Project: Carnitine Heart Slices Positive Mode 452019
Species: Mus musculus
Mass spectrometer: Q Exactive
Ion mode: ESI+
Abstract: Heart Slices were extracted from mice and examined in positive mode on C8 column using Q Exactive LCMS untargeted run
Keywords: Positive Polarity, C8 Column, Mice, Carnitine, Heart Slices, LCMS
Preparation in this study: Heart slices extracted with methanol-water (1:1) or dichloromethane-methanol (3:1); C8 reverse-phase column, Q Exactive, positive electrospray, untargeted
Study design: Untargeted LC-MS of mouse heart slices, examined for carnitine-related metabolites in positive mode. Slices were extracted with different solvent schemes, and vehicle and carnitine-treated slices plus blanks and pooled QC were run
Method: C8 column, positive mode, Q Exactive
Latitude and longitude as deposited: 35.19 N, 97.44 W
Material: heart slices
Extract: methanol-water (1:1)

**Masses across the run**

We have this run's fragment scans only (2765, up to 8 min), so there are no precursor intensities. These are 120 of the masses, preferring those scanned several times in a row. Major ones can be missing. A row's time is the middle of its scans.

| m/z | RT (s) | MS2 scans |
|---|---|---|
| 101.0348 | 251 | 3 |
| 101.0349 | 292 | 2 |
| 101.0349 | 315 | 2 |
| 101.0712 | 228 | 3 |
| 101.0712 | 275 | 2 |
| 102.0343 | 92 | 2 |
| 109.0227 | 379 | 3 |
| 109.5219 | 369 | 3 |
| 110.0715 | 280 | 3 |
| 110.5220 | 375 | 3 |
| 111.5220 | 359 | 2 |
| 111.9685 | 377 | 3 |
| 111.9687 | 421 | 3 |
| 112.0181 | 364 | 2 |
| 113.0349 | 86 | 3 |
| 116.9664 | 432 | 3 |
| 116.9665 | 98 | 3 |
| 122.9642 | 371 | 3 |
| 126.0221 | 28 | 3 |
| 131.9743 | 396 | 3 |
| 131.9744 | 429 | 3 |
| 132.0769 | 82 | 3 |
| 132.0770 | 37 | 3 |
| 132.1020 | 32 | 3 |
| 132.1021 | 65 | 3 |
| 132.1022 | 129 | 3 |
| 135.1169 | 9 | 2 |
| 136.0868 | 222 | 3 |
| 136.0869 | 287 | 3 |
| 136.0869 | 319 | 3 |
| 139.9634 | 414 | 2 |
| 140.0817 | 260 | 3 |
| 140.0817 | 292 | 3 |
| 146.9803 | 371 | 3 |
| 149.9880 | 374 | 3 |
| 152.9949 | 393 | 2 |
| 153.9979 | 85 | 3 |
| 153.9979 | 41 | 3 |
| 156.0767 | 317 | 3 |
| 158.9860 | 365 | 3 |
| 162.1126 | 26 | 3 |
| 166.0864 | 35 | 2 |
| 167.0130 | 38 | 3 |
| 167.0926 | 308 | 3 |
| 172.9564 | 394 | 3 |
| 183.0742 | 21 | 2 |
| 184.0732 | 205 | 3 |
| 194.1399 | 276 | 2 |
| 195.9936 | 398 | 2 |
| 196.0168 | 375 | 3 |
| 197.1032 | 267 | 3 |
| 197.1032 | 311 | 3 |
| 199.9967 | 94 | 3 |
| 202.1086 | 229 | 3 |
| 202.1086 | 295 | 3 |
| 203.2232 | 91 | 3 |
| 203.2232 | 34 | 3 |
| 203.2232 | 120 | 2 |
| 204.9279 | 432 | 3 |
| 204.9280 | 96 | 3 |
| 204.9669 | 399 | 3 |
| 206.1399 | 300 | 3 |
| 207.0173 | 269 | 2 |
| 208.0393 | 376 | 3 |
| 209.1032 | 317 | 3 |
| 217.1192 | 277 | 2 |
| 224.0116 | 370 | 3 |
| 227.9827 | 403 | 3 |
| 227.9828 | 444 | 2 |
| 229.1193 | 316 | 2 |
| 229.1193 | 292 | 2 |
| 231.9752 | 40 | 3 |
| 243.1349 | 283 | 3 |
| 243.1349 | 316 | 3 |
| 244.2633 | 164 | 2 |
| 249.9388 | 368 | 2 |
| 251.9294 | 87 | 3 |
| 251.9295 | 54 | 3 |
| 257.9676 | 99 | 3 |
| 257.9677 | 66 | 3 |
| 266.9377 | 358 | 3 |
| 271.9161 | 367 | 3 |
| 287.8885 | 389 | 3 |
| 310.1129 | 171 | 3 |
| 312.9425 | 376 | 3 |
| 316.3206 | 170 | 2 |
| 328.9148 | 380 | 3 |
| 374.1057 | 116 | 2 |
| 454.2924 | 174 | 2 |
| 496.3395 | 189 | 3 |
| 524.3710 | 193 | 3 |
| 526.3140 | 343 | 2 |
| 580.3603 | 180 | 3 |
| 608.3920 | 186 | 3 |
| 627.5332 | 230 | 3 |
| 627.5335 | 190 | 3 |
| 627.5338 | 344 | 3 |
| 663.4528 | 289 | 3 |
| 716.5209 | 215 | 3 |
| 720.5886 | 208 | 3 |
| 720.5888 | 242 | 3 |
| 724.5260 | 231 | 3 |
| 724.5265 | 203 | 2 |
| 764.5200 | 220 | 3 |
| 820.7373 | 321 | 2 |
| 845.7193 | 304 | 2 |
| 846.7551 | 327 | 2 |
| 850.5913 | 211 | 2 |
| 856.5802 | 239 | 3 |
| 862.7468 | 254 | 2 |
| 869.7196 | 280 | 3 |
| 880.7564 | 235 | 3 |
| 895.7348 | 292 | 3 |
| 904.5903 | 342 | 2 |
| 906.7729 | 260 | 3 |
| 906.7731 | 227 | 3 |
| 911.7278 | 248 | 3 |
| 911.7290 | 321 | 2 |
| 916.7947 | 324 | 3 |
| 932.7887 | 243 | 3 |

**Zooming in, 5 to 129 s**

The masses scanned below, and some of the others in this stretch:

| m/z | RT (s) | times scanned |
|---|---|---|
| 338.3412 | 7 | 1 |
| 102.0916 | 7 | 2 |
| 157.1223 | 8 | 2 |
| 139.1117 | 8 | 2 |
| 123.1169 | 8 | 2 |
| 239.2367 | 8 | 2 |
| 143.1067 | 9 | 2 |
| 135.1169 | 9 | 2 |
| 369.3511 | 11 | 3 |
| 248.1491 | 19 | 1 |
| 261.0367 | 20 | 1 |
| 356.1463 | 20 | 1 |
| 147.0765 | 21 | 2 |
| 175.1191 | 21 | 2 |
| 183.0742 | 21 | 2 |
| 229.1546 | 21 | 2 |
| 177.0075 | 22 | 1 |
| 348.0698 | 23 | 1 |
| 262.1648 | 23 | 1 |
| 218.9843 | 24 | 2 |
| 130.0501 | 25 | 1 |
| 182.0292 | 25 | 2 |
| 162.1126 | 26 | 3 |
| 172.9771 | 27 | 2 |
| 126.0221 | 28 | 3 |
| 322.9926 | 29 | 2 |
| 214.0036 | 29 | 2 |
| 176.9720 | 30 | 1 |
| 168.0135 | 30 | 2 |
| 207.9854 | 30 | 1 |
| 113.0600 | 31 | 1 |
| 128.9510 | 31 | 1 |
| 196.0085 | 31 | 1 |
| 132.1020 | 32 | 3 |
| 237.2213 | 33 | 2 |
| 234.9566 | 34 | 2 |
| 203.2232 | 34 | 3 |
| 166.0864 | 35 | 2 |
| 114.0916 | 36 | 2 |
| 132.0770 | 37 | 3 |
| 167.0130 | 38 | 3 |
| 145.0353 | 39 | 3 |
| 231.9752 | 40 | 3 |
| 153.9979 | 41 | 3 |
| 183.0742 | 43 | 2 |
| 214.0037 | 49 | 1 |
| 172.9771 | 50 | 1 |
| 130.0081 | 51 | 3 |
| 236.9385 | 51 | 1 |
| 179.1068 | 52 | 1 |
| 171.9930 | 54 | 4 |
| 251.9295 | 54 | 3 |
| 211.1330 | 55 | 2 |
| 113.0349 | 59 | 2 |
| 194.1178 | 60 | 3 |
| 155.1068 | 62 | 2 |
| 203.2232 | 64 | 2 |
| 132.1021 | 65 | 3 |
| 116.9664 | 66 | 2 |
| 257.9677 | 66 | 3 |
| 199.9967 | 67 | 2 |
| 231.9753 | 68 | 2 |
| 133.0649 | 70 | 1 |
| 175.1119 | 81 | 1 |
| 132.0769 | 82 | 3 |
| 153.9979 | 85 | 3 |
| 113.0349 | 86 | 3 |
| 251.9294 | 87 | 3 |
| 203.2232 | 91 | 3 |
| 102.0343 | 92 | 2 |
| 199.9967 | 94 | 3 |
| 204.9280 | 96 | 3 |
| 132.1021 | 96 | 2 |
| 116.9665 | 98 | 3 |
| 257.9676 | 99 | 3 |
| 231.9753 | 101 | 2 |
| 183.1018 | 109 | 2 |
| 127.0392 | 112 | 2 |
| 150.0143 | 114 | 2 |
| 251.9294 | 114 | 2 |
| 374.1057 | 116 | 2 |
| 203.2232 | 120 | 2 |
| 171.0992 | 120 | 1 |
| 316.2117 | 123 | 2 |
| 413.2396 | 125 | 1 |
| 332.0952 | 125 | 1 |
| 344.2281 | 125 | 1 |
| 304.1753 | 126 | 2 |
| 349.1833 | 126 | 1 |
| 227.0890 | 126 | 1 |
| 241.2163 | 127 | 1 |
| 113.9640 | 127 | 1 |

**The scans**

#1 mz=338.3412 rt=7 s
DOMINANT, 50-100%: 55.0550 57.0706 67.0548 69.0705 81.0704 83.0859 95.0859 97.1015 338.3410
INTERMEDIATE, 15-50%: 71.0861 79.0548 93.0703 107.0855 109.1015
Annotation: C22H44NO+; most likely C22H43NO as [M+H]+. No structure assigned. Estimated probability 0.96.
Fragment ions: 338.3410 C22H44NO+ (precursor) | 109.1015 C8H13+ | 107.0855 C8H11+ | 97.1015 C7H13+ | 95.0859 C7H11+ | 93.0703 C7H9+ | 83.0859 C6H11+ | 81.0704 C6H9+ | 79.0548 C6H7+ | 71.0861 C5H11+ | 69.0705 C5H9+ | 67.0548 C5H7+ | 57.0706 C4H9+ | 55.0550 C4H7+

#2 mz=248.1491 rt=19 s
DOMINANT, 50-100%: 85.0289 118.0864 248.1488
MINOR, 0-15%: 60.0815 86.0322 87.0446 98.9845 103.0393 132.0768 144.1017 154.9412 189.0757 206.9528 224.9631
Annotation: [M+H]+ of CAR 4:0;O, C11H21NO5 (rule-based lipid annotation). Only the carbons, unsaturation and extra oxygens of the chain are known.
Fragment ions: 248.1488 C11H22NO5+ (precursor) | 189.0757 C8H13O5+ | 118.0864 C5H12NO2+ | 103.0393 C4H7O3+ | 85.0289 C4H5O2+ | 60.0815 C3H10N+

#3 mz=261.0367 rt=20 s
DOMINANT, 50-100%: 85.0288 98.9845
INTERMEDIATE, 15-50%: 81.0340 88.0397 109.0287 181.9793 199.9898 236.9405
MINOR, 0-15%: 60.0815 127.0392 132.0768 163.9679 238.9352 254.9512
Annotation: C6H14O9P+; most likely C6H13O9P as [M+H]+. No structure assigned. Estimated probability 0.96.
Fragment ions: 127.0392 C6H7O3+ | 109.0287 C6H5O2+ | 98.9845 H4O4P+ | 85.0288 C4H5O2+ | 81.0340 C5H5O+

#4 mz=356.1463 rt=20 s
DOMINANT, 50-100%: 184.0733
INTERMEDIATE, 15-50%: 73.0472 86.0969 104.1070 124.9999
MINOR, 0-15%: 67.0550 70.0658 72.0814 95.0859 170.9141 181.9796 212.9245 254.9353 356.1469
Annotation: Fragments with one fitting formula: 104.1070 C5H14NO+, 95.0859 C7H11+, 86.0969 C5H12N+, 72.0814 C4H10N+, 70.0658 C4H8N+, 67.0550 C5H7+.

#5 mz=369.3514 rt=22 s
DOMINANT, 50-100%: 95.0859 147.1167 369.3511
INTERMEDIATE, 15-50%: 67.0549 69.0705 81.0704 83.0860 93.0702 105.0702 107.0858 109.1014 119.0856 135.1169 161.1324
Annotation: Ion formula C27H45+; adduct and structure open. Estimated probability 1.00. Class: Steroids and steroid derivatives.
Fragment ions: 369.3511 C27H45+ (precursor) | 161.1324 C12H17+ | 147.1167 C11H15+ | 135.1169 C10H15+ | 119.0856 C9H11+ | 109.1014 C8H13+ | 107.0858 C8H11+ | 105.0702 C8H9+ | 95.0859 C7H11+ | 93.0702 C7H9+ | 83.0860 C6H11+ | 81.0704 C6H9+ | 69.0705 C5H9+ | 67.0549 C5H7+

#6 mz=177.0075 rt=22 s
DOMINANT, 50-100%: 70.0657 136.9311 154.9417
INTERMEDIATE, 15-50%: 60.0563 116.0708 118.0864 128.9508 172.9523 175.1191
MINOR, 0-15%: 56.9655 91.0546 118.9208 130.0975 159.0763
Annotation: Likely inorganic or metal-containing ion. This scan alone may not settle the call. Estimated probability 0.77.

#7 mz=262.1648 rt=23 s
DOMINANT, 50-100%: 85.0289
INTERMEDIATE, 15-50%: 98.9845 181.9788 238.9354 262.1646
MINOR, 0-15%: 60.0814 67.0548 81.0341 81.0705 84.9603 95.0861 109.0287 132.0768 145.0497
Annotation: [M+H]+ of CAR 5:0;O, C12H23NO5 (rule-based lipid annotation).
Fragment ions: 262.1646 C12H24NO5+ (precursor) | 145.0497 C6H9O4+ | 109.0287 C6H5O2+ | 95.0861 C7H11+ | 85.0289 C4H5O2+ | 81.0705 C6H9+ | 81.0341 C5H5O+ | 67.0548 C5H7+ | 60.0814 C3H10N+

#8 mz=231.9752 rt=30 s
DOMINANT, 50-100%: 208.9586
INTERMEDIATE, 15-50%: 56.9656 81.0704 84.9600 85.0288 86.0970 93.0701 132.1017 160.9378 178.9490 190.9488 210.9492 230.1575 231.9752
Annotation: Likely inorganic or metal-containing ion. This scan alone may not settle the call. Estimated probability 0.78.

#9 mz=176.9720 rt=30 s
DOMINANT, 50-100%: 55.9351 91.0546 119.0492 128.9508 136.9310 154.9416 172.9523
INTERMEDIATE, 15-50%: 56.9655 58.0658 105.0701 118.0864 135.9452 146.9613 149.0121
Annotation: Probably not a sample metabolite as such: iron adduct ion, FeC4H6N2ONa+. Estimated probability 0.89.

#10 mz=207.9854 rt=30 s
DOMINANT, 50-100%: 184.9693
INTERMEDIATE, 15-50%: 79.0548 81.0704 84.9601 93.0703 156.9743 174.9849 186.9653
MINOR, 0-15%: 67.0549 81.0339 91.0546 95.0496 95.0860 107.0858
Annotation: Likely inorganic or metal-containing ion. This scan alone may not settle the call. Estimated probability 0.78.

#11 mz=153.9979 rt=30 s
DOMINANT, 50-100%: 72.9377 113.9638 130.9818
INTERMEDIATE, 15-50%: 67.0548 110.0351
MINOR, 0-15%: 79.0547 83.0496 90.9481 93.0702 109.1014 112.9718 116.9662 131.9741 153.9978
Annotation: Likely inorganic or metal-containing ion. This scan alone may not settle the call. Estimated probability 0.78.

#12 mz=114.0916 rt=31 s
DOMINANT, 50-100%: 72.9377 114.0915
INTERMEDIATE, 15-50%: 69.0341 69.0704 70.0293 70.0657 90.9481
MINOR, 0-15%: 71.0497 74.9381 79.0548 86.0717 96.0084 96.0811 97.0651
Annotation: C6H12NO+; most likely C6H11NO as [M+H]+. No structure assigned.

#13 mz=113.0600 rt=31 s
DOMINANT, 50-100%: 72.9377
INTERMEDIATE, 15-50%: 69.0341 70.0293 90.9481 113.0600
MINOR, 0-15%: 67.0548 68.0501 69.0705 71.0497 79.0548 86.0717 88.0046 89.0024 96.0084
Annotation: Best ion formula, uncertain: C6H9O2+. Possibly formed in the source. Some main peaks are unassigned, so the spectrum may be mixed.

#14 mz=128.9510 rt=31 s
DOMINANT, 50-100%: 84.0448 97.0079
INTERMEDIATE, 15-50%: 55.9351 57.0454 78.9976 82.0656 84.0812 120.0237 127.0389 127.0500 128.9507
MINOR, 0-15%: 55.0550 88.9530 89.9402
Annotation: No annotation.

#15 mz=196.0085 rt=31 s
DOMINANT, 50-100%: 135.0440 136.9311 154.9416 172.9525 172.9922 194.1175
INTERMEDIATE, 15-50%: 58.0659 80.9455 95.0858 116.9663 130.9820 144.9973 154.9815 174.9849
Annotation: No annotation.

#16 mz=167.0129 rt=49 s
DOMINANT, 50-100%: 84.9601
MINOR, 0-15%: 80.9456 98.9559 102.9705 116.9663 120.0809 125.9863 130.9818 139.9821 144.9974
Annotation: Likely inorganic or metal-containing ion. Estimated probability 0.80.

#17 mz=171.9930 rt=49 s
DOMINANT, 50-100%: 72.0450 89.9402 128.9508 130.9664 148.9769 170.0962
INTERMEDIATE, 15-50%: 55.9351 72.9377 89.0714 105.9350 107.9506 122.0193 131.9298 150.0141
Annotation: Likely inorganic or metal-containing ion. Estimated probability 0.80.

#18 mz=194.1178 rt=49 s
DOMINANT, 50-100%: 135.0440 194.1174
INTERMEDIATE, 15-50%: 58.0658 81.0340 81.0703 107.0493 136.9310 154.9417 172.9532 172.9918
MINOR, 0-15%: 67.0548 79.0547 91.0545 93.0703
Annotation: C11H16NO2+; most likely C11H15NO2 as [M+H]+. No structure assigned. Estimated probability 0.79.
Fragment ions: 194.1174 C11H16NO2+ (precursor) | 135.0440 C8H7O2+ | 107.0493 C7H7O+ | 93.0703 C7H9+ | 91.0545 C7H7+ | 81.0703 C6H9+ | 81.0340 C5H5O+ | 79.0547 C6H7+ | 67.0548 C5H7+ | 58.0658 C3H8N+

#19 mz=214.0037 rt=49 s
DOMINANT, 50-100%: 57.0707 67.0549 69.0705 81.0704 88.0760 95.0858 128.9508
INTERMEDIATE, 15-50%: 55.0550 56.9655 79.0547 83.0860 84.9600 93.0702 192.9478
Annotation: Probably not a sample metabolite as such: iron adduct ion, FeC6H10N2O3+. This scan alone may not settle the call. Estimated probability 0.83.

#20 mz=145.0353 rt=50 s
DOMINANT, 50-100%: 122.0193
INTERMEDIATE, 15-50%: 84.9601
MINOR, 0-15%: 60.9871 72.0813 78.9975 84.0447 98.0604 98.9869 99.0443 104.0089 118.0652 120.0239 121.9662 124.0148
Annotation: Fragments with one fitting formula: 99.0443 C5H7O2+, 84.0447 C4H6NO+.

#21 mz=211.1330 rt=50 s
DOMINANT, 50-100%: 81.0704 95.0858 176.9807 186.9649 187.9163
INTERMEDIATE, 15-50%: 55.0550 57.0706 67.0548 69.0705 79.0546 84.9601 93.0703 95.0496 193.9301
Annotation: Best ion formula, uncertain: C12H19O3+. Estimated probability 0.72.
Fragment ions: 95.0858 C7H11+ | 95.0496 C6H7O+ | 93.0703 C7H9+ | 81.0704 C6H9+ | 79.0546 C6H7+ | 69.0705 C5H9+ | 67.0548 C5H7+ | 57.0706 C4H9+ | 55.0550 C4H7+

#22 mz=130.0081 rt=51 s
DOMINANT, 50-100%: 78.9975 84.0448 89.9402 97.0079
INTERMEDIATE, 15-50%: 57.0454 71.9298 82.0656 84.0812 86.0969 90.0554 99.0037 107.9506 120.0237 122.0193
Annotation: Not annotated.

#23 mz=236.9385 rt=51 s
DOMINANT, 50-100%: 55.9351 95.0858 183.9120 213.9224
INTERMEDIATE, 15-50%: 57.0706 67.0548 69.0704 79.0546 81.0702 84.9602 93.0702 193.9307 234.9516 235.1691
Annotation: Likely inorganic or metal-containing ion. This scan alone may not settle the call. Estimated probability 0.78.

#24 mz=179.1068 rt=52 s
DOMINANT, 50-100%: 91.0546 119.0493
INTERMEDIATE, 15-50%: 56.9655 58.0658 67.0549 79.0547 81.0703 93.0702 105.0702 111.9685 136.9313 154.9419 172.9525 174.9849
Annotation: Ion formula C11H15O2+; adduct and structure open. Estimated probability 0.99.
Fragment ions: 119.0493 C8H7O+ | 105.0702 C8H9+ | 93.0702 C7H9+ | 91.0546 C7H7+ | 81.0703 C6H9+ | 79.0547 C6H7+ | 67.0549 C5H7+

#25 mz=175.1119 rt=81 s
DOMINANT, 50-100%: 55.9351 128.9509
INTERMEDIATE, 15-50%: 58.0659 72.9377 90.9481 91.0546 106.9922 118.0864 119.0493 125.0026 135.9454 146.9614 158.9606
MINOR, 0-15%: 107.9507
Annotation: Mass differences fit C4H8 to 119.0493. Fragments with one fitting formula: 91.0546 C7H7+.

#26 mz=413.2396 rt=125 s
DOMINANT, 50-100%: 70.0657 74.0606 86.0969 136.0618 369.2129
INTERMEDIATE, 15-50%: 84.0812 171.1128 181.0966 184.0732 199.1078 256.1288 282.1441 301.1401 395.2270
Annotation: Fragments with one fitting formula: 86.0969 C5H12N+, 84.0812 C5H10N+, 74.0606 C3H8NO+, 70.0657 C4H8N+. Candidate ion formulas, none certain: C19H33N4O6+ 0.11.

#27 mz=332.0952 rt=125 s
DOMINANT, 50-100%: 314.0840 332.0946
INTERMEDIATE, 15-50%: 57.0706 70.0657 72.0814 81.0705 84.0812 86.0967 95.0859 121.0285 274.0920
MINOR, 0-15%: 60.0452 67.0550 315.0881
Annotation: Tentatively N-acetylneuraminate, CC(=O)NC1C(O)CC(O)(C(=O)O)OC1C(O)C(O)CO or a related isomer (C11H19NO9, [M+Na]+). This scan alone may not settle the call. Estimated probability 0.55.
Candidates for C11H19NO9 [M+Na]+, with the chance of each: 17% N-acetylneuraminate, CC(=O)NC1C(O)CC(O)(C(=O)O)OC1C(O)C(O)CO | 15% CC(=O)NC(C(O)C(O)CO)C1OC(O)(C(=O)O)CC1O | 5% Aceneuramic acid, CC(=O)NC(C(O)CC(=O)C(=O)O)C(O)C(O)C(O)CO | 5% CC(=O)NC(O)(CC(=O)C(=O)O)CC(O)C(O)C(O)CO | 58% not listed
Fragment ions: 332.0946 C11H19NNaO9+ (precursor) | 314.0840 C11H17NNaO8+ | 274.0920 C11H16NO7+ | 121.0285 C7H5O2+ | 95.0859 C7H11+ | 86.0967 C5H12N+ | 84.0812 C5H10N+ | 81.0705 C6H9+ | 72.0814 C4H10N+ | 70.0657 C4H8N+ | 67.0550 C5H7+ | 60.0452 C2H6NO+ | 57.0706 C4H9+

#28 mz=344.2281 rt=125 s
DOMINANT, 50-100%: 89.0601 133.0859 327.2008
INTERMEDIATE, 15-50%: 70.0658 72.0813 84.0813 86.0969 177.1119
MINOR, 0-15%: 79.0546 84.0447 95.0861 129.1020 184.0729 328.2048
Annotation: Ion formula C14H34NO8+; adduct and structure open. Estimated probability 0.95. Class: Organooxygen compounds. This scan alone may not settle the call.
Fragment ions: 327.2008 C14H31O8+ | 177.1119 C8H17O4+ | 133.0859 C6H13O3+ | 95.0861 C7H11+ | 89.0601 C4H9O2+ | 79.0546 C6H7+

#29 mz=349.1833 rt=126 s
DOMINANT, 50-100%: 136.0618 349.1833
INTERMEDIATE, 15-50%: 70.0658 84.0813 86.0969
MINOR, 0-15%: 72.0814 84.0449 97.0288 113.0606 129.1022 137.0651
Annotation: Fragments with one fitting formula: 97.0288 C5H5O2+, 86.0969 C5H12N+, 84.0813 C5H10N+, 84.0449 C4H6NO+, 70.0658 C4H8N+.

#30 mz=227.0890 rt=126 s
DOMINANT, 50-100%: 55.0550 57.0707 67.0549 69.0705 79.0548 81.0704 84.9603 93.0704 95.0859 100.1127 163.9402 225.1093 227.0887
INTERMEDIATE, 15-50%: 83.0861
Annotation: Fragments with one fitting formula: 95.0859 C7H11+, 83.0861 C6H11+, 81.0704 C6H9+, 69.0705 C5H9+, 67.0549 C5H7+, 57.0707 C4H9+, 55.0550 C4H7+.

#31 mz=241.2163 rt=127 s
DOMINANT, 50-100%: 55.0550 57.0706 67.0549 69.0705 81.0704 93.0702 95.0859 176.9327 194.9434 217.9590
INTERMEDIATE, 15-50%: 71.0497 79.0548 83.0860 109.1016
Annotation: Fragments with one fitting formula: 109.1016 C8H13+, 95.0859 C7H11+, 83.0860 C6H11+, 81.0704 C6H9+, 71.0497 C4H7O+, 69.0705 C5H9+, 67.0549 C5H7+, 57.0706 C4H9+, 55.0550 C4H7+.

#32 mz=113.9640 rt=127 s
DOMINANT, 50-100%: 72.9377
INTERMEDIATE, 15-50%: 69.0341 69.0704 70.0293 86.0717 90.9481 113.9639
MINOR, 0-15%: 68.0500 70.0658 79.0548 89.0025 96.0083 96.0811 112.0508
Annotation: Probably not a sample metabolite as such: iron adduct ion, FeC2H4NO+. This scan alone may not settle the call. Estimated probability 0.95.

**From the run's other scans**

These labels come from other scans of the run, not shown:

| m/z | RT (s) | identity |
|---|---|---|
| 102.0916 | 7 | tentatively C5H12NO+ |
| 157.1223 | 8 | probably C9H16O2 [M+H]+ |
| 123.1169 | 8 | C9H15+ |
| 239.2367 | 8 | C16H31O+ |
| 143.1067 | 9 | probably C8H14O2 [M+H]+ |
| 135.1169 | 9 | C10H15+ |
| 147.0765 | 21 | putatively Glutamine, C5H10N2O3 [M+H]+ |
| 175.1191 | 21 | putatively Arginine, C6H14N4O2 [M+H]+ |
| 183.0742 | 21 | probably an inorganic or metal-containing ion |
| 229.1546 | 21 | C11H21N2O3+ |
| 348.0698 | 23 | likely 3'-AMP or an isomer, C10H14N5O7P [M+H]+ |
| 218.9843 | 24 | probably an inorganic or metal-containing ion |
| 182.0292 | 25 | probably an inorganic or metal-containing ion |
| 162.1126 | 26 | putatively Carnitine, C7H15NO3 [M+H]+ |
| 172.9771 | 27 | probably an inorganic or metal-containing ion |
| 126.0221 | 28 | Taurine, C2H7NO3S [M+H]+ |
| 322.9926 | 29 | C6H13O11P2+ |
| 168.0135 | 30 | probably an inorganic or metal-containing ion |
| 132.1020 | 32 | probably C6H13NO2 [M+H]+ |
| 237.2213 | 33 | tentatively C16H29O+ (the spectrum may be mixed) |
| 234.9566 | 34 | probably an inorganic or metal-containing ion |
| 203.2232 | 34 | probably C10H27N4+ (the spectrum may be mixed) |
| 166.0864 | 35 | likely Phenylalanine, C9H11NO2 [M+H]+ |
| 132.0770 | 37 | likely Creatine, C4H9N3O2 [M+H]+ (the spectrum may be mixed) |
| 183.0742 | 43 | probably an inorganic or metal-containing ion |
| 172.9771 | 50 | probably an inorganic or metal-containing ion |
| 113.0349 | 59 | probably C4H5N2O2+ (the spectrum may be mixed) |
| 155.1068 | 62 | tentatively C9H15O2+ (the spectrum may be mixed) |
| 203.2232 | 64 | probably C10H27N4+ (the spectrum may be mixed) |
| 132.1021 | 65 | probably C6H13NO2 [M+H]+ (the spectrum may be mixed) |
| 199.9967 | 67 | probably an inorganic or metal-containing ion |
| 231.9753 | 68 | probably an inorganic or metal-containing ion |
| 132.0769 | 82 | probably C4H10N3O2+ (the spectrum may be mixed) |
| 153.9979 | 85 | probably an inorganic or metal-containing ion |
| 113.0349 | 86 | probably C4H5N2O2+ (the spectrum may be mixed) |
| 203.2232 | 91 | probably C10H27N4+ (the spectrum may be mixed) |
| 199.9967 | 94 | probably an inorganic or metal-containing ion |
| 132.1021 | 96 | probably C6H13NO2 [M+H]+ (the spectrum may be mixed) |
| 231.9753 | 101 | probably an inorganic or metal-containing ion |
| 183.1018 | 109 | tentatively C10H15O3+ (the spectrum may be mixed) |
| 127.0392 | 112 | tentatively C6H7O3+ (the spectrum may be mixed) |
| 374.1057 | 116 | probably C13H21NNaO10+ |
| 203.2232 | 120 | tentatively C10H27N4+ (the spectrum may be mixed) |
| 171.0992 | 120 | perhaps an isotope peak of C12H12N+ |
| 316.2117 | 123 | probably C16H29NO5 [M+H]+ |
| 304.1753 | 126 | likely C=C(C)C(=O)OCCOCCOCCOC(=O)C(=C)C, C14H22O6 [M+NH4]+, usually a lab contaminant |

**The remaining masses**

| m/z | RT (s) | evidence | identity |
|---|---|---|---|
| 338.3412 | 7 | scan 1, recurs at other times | probably C22H43NO [M+H]+ (perhaps background, or a peak's tail) |
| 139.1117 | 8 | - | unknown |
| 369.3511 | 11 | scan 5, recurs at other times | C27H45+ (perhaps background, or a peak's tail) |
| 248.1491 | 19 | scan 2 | CAR 4:0;O, C11H21NO5 [M+H]+ |
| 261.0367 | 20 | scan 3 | probably C6H13O9P [M+H]+ |
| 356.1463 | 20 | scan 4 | unknown |
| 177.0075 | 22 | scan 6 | probably an inorganic or metal-containing ion |
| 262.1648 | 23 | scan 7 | CAR 5:0;O, C12H23NO5 [M+H]+ |
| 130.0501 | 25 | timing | probably [M+H-NH3]+ of the molecule that gives 147.0765 (putatively Glutamine) |
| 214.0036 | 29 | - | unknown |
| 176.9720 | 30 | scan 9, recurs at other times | probably an iron adduct ion (perhaps background, or a peak's tail) |
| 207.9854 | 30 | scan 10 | probably an inorganic or metal-containing ion |
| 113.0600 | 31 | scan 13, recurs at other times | tentatively C6H9O2+ (the spectrum may be mixed) (perhaps background, or a peak's tail) |
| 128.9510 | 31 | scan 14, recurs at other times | unknown (perhaps background, or a peak's tail) |
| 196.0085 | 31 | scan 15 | unknown |
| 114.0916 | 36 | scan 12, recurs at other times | probably C6H11NO [M+H]+ (perhaps background, or a peak's tail) |
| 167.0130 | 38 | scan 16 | probably an inorganic or metal-containing ion |
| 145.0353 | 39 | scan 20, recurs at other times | unknown (perhaps background, or a peak's tail) |
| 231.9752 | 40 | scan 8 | probably an inorganic or metal-containing ion |
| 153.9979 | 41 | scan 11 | probably an inorganic or metal-containing ion |
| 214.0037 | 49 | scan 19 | probably an iron adduct ion |
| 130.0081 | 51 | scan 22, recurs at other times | unknown (perhaps background, or a peak's tail) |
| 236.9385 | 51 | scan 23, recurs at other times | probably an inorganic or metal-containing ion (perhaps background, or a peak's tail) |
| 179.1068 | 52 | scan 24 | C11H15O2+ |
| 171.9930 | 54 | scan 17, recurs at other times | probably an inorganic or metal-containing ion (perhaps background, or a peak's tail) |
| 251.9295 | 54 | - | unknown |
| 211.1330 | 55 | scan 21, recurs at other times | tentatively C12H19O3+ (perhaps background, or a peak's tail) |
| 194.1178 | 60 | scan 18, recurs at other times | probably C11H15NO2 [M+H]+ (perhaps background, or a peak's tail) |
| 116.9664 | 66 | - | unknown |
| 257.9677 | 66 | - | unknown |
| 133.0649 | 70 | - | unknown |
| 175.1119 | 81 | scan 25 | unknown |
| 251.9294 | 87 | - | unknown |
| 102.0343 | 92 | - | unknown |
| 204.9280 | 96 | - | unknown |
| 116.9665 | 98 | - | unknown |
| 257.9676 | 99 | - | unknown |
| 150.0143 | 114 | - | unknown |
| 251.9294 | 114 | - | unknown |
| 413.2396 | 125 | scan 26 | unknown |
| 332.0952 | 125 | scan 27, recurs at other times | tentatively N-acetylneuraminate or an isomer, C11H19NO9 [M+Na]+ (perhaps background, or a peak's tail) |
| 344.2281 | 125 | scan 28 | probably C14H34NO8+ |
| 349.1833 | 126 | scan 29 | unknown |
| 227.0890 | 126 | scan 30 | unknown |
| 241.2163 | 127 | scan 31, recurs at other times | unknown (perhaps background, or a peak's tail) |
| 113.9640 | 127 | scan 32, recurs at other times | probably an iron adduct ion (perhaps background, or a peak's tail) |

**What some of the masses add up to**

- At 21 s, 2 masses probably come from one molecule, putatively Glutamine (C5H10N2O3): 147.0765 [M+H]+ and 130.0501 [M+H-NH3]+.